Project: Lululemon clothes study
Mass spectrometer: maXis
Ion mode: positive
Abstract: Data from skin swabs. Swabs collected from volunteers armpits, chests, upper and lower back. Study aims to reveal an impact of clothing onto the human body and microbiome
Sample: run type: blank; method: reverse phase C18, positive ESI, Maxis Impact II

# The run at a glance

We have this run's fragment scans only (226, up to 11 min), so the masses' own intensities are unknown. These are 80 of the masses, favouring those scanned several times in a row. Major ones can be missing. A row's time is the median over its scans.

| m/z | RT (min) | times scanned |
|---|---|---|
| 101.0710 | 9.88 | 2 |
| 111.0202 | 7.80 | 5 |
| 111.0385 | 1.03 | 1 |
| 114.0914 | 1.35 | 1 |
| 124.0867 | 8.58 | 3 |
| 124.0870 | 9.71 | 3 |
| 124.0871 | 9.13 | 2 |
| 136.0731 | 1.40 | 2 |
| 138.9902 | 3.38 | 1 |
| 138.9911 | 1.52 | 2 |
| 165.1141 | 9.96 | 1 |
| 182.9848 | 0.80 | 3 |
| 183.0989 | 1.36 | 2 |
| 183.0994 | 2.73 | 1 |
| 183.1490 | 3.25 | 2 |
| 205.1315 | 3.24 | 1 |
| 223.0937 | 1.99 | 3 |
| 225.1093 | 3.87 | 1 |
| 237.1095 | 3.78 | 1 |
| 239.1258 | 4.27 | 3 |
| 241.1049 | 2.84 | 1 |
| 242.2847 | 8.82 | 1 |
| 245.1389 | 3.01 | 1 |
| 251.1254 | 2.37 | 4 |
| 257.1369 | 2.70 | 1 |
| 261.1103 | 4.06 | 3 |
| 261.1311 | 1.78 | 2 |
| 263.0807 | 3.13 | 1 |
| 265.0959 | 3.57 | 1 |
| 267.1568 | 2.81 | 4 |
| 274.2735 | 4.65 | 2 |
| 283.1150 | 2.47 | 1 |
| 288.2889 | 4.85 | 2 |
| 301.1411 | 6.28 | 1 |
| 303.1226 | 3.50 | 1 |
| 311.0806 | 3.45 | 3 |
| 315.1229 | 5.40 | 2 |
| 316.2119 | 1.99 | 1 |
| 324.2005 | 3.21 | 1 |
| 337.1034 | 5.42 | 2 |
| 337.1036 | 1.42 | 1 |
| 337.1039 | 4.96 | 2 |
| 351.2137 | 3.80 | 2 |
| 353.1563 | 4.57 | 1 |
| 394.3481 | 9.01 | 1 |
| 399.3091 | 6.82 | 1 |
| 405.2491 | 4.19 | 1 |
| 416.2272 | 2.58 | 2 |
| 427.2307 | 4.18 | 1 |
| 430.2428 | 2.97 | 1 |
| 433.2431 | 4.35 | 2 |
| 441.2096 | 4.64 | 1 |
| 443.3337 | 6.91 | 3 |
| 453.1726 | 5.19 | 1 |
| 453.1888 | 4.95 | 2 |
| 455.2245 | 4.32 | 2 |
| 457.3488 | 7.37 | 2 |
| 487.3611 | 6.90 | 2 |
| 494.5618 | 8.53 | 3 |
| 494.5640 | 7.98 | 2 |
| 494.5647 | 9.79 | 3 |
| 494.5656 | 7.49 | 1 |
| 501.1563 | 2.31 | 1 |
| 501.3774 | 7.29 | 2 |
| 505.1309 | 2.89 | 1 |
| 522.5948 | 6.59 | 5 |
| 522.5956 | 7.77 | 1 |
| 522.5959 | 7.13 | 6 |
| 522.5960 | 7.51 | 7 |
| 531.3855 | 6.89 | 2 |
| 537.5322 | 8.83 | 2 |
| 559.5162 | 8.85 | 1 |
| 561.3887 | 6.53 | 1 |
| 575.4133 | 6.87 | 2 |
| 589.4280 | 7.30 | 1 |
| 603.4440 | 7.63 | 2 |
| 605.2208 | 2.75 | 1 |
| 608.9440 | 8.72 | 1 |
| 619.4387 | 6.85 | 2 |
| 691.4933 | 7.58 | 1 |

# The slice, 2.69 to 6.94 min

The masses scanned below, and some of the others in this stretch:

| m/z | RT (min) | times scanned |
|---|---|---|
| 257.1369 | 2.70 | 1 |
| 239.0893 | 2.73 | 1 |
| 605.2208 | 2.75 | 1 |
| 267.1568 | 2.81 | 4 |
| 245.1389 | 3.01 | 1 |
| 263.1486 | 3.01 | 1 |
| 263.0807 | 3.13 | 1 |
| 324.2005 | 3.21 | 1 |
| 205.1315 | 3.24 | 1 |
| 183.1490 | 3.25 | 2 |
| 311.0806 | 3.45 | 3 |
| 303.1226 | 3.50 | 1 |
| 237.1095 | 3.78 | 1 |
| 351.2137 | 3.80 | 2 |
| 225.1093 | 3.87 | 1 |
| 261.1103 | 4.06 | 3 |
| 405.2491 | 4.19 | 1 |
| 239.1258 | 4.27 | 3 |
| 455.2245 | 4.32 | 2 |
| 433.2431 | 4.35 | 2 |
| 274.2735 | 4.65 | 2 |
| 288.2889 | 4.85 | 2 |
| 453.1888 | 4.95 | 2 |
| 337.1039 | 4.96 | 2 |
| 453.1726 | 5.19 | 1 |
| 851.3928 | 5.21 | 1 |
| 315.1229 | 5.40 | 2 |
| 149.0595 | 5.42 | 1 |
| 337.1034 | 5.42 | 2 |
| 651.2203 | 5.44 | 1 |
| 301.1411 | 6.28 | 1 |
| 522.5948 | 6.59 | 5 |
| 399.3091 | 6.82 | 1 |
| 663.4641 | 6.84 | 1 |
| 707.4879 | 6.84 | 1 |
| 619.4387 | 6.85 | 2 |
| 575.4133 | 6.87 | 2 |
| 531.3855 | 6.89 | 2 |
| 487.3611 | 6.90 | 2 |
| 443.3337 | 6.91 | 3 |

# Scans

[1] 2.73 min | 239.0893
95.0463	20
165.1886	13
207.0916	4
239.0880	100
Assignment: The ion is C10H16NaO5+. Another ion of the same compound would help confirm this. Confidence 0.93.
Peaks:
95.0463 C4H8NaO+
239.0880 C10H16NaO5+ (precursor)

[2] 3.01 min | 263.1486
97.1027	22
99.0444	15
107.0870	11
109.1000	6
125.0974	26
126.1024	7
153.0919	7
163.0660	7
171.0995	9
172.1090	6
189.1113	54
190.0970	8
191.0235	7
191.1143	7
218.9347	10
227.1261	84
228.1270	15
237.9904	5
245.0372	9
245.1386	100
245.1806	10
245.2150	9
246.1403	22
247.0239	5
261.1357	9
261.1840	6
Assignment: Likely formula C12H22O6 ([M+H]+, ion C12H23O6+). Confidence 0.96. Class: Hydroxy acids and derivatives.
Peaks:
97.1027 C7H13+
99.0444 C5H7O2+
107.0870 C8H11+
109.1000 C8H13+
125.0974 C8H13O+
153.0919 C9H13O2+
189.1113 C9H17O4+
227.1261 C12H19O4+
245.1386 C12H21O5+

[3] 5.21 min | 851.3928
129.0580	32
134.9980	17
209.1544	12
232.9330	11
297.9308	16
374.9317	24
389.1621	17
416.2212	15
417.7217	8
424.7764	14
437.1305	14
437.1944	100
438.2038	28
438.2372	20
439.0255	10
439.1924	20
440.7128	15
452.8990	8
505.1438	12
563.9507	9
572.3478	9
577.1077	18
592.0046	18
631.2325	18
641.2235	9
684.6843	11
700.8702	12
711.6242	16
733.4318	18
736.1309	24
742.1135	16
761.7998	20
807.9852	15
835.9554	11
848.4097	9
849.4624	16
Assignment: Best ion formula, uncertain: C48H60NaO12+. This scan alone may not settle the call. Some main peaks are unassigned, so the spectrum may be mixed.

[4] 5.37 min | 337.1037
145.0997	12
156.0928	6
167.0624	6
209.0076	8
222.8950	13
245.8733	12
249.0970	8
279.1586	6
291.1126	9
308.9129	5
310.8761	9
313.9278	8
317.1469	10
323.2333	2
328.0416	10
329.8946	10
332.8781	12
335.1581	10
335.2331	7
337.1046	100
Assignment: The ion is C18H18NaO5+. Another ion of the same compound would help confirm this.

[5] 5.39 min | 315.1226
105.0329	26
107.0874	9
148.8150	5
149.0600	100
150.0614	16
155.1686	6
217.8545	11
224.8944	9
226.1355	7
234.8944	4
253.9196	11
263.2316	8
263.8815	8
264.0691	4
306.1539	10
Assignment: [M+H]+ of C18H18O5; best candidate, uncertain: Diethylene glycol dibenzoate, O=C(OCCOCCOC(=O)c1ccccc1)c1ccccc1. This scan alone may not settle the call. Confidence 0.52.
Peaks:
105.0329 C7H5O+
107.0874 C8H11+
149.0600 C9H9O2+
Possible structures for C18H18O5 [M+H]+ (probability):
Diethylene glycol dibenzoate, O=C(OCCOCCOC(=O)c1ccccc1)c1ccccc1 0.52
other 0.48

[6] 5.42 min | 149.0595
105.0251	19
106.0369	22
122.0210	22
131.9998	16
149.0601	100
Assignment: Best ion formula, uncertain: C9H9O2+.

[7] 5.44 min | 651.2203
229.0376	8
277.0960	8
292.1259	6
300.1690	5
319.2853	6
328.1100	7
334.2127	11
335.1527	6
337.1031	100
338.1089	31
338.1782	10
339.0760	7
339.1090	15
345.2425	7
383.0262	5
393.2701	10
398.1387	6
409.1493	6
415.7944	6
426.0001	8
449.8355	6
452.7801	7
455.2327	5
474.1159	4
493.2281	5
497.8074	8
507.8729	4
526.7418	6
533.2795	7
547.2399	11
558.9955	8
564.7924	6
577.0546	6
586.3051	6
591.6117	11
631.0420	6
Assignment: Comes out with scan 5, and the two masses fit one molecule, C18H18O5, as [M+H]+ there and [2M+Na]+ here. So this ion is probably C36H36NaO10+.
Peaks:
335.1527 C18H23O6+
493.2281 C29H33O7+

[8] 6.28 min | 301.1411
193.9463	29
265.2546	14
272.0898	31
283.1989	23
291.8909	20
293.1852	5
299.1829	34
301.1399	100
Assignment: Best ion formula, uncertain: C16H22NaO4+. This scan alone may not settle the call.

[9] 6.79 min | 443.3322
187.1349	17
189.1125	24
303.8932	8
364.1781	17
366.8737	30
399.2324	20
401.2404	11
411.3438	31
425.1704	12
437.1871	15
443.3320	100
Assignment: Best ion formula, uncertain: C23H48NaO6+. Another ion of the same compound would help confirm this.

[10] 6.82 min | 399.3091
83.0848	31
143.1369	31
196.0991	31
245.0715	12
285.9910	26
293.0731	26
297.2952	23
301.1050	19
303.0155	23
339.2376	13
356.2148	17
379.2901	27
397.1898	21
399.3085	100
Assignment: Best ion formula, uncertain: C21H44NaO5+. Another ion of the same compound would help confirm this. Some main peaks are unassigned, so the spectrum may be mixed.

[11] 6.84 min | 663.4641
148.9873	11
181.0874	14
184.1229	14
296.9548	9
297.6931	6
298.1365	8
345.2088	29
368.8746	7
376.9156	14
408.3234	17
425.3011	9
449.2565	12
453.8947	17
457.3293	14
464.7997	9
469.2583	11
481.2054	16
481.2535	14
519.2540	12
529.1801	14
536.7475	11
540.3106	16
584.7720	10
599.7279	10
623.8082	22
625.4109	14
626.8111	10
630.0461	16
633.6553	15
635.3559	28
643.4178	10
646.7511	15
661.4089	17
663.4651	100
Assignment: Best ion formula, uncertain: C33H68NaO11+. Another ion of the same compound would help confirm this. Some main peaks are unassigned, so the spectrum may be mixed.

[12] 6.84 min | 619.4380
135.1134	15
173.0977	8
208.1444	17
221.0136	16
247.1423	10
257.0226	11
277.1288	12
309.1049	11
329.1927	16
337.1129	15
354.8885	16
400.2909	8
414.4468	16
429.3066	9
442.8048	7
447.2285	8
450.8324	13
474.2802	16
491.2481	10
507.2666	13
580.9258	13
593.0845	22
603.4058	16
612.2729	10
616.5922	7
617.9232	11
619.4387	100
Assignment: The ion is C31H64NaO10+. Another ion of the same compound would help confirm this.

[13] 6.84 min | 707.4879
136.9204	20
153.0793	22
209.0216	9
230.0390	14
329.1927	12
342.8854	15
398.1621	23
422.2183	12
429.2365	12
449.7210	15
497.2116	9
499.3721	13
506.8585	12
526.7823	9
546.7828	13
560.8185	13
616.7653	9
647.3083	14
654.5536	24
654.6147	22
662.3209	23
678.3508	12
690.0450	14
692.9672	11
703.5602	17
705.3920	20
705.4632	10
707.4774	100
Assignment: Best ion formula, uncertain: C35H72NaO12+. Another ion of the same compound would help confirm this. Some main peaks are unassigned, so the spectrum may be mixed.

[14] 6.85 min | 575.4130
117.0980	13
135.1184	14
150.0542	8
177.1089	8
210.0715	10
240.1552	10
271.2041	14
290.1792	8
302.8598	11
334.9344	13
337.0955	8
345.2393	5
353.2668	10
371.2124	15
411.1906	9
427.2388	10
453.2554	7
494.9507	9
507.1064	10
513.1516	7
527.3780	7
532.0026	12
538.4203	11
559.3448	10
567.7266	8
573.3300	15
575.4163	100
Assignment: The ion is C29H60NaO9+. Another ion of the same compound would help confirm this.

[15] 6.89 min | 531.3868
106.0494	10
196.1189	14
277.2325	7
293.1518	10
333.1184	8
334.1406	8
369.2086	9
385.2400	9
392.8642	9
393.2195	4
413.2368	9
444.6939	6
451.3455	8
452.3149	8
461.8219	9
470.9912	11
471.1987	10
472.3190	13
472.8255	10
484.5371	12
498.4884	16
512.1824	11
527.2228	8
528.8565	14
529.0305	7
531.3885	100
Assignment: Best ion formula, uncertain: C27H56NaO8+. Another ion of the same compound would help confirm this. Some main peaks are unassigned, so the spectrum may be mixed.

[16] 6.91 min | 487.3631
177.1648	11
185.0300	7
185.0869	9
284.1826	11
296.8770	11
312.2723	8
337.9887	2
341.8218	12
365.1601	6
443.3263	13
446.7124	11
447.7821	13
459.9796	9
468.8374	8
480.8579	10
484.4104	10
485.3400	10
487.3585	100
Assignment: The ion is C25H52NaO7+. Another ion of the same compound would help confirm this.

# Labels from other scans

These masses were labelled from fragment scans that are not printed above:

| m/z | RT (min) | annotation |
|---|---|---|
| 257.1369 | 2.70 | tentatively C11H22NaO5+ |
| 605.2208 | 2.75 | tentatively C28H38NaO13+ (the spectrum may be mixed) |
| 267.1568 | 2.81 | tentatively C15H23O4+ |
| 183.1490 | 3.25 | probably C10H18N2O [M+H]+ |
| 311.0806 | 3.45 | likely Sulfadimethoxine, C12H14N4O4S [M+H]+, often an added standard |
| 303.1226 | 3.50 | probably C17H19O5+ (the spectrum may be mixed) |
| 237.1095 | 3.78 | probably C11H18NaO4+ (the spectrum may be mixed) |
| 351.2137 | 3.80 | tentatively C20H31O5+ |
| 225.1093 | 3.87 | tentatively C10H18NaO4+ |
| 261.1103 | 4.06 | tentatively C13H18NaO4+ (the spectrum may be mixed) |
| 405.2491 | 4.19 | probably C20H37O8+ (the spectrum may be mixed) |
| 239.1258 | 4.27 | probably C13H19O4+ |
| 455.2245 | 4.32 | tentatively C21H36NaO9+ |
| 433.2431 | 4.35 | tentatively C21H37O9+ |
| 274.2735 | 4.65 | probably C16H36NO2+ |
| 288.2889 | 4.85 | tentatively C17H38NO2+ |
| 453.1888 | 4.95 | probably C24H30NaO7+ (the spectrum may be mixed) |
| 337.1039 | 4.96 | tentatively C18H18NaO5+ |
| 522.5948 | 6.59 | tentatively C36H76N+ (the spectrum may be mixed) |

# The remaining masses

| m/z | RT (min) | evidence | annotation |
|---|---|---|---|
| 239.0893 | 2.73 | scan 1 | probably C10H16NaO5+ |
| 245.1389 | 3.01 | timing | probably [M+H-H2O]+ of the molecule that gives 263.1486 (C12H22O6) |
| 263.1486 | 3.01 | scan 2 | probably C12H22O6 [M+H]+ |
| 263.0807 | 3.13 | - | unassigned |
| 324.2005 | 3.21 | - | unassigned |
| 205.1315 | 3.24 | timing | probably [M+Na]+ of the molecule that gives 183.1490 (C10H18N2O) |
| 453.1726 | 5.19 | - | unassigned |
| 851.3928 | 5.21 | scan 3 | tentatively C48H60NaO12+ (the spectrum may be mixed) |
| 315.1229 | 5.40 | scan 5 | tentatively Diethylene glycol dibenzoate, C18H18O5 [M+H]+, usually a lab contaminant |
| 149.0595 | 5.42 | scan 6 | tentatively C9H9O2+ |
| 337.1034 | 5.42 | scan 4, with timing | probably [M+Na]+ of the molecule that gives 315.1229 (tentatively Diethylene glycol dibenzoate), usually a lab contaminant |
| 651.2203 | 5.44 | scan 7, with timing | probably [2M+Na]+ of the molecule that gives 315.1229 (tentatively Diethylene glycol dibenzoate), usually a lab contaminant |
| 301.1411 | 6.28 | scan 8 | tentatively C16H22NaO4+ |
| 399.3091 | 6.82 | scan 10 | tentatively C21H44NaO5+ (the spectrum may be mixed), in a PEG-type series, so probably a contaminant |
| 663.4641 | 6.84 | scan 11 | tentatively C33H68NaO11+ (the spectrum may be mixed), in a PEG-type series, so probably a contaminant |
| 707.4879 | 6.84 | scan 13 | tentatively C35H72NaO12+ (the spectrum may be mixed), in a PEG-type series, so probably a contaminant |
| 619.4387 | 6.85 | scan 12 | probably C31H64NaO10+, in a PEG-type series, so probably a contaminant |
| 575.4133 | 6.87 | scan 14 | probably C29H60NaO9+, in a PEG-type series, so probably a contaminant |
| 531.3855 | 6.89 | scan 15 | tentatively C27H56NaO8+ (the spectrum may be mixed), in a PEG-type series, so probably a contaminant |
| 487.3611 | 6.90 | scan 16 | probably C25H52NaO7+, in a PEG-type series, so probably a contaminant |
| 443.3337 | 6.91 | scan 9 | tentatively C23H48NaO6+, in a PEG-type series, so probably a contaminant |

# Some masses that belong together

- At 3.01 min, 2 masses probably come from one molecule, C12H22O6: 263.1486 [M+H]+ and 245.1389 [M+H-H2O]+.
- At 3.25 min, 2 masses probably come from one molecule, C10H18N2O: 183.1490 [M+H]+ and 205.1315 [M+Na]+.
- At 5.40 min, 3 masses probably come from one molecule, tentatively Diethylene glycol dibenzoate (C18H18O5), usually a lab contaminant: 315.1229 [M+H]+, 337.1034 [M+Na]+ and 651.2203 [2M+Na]+.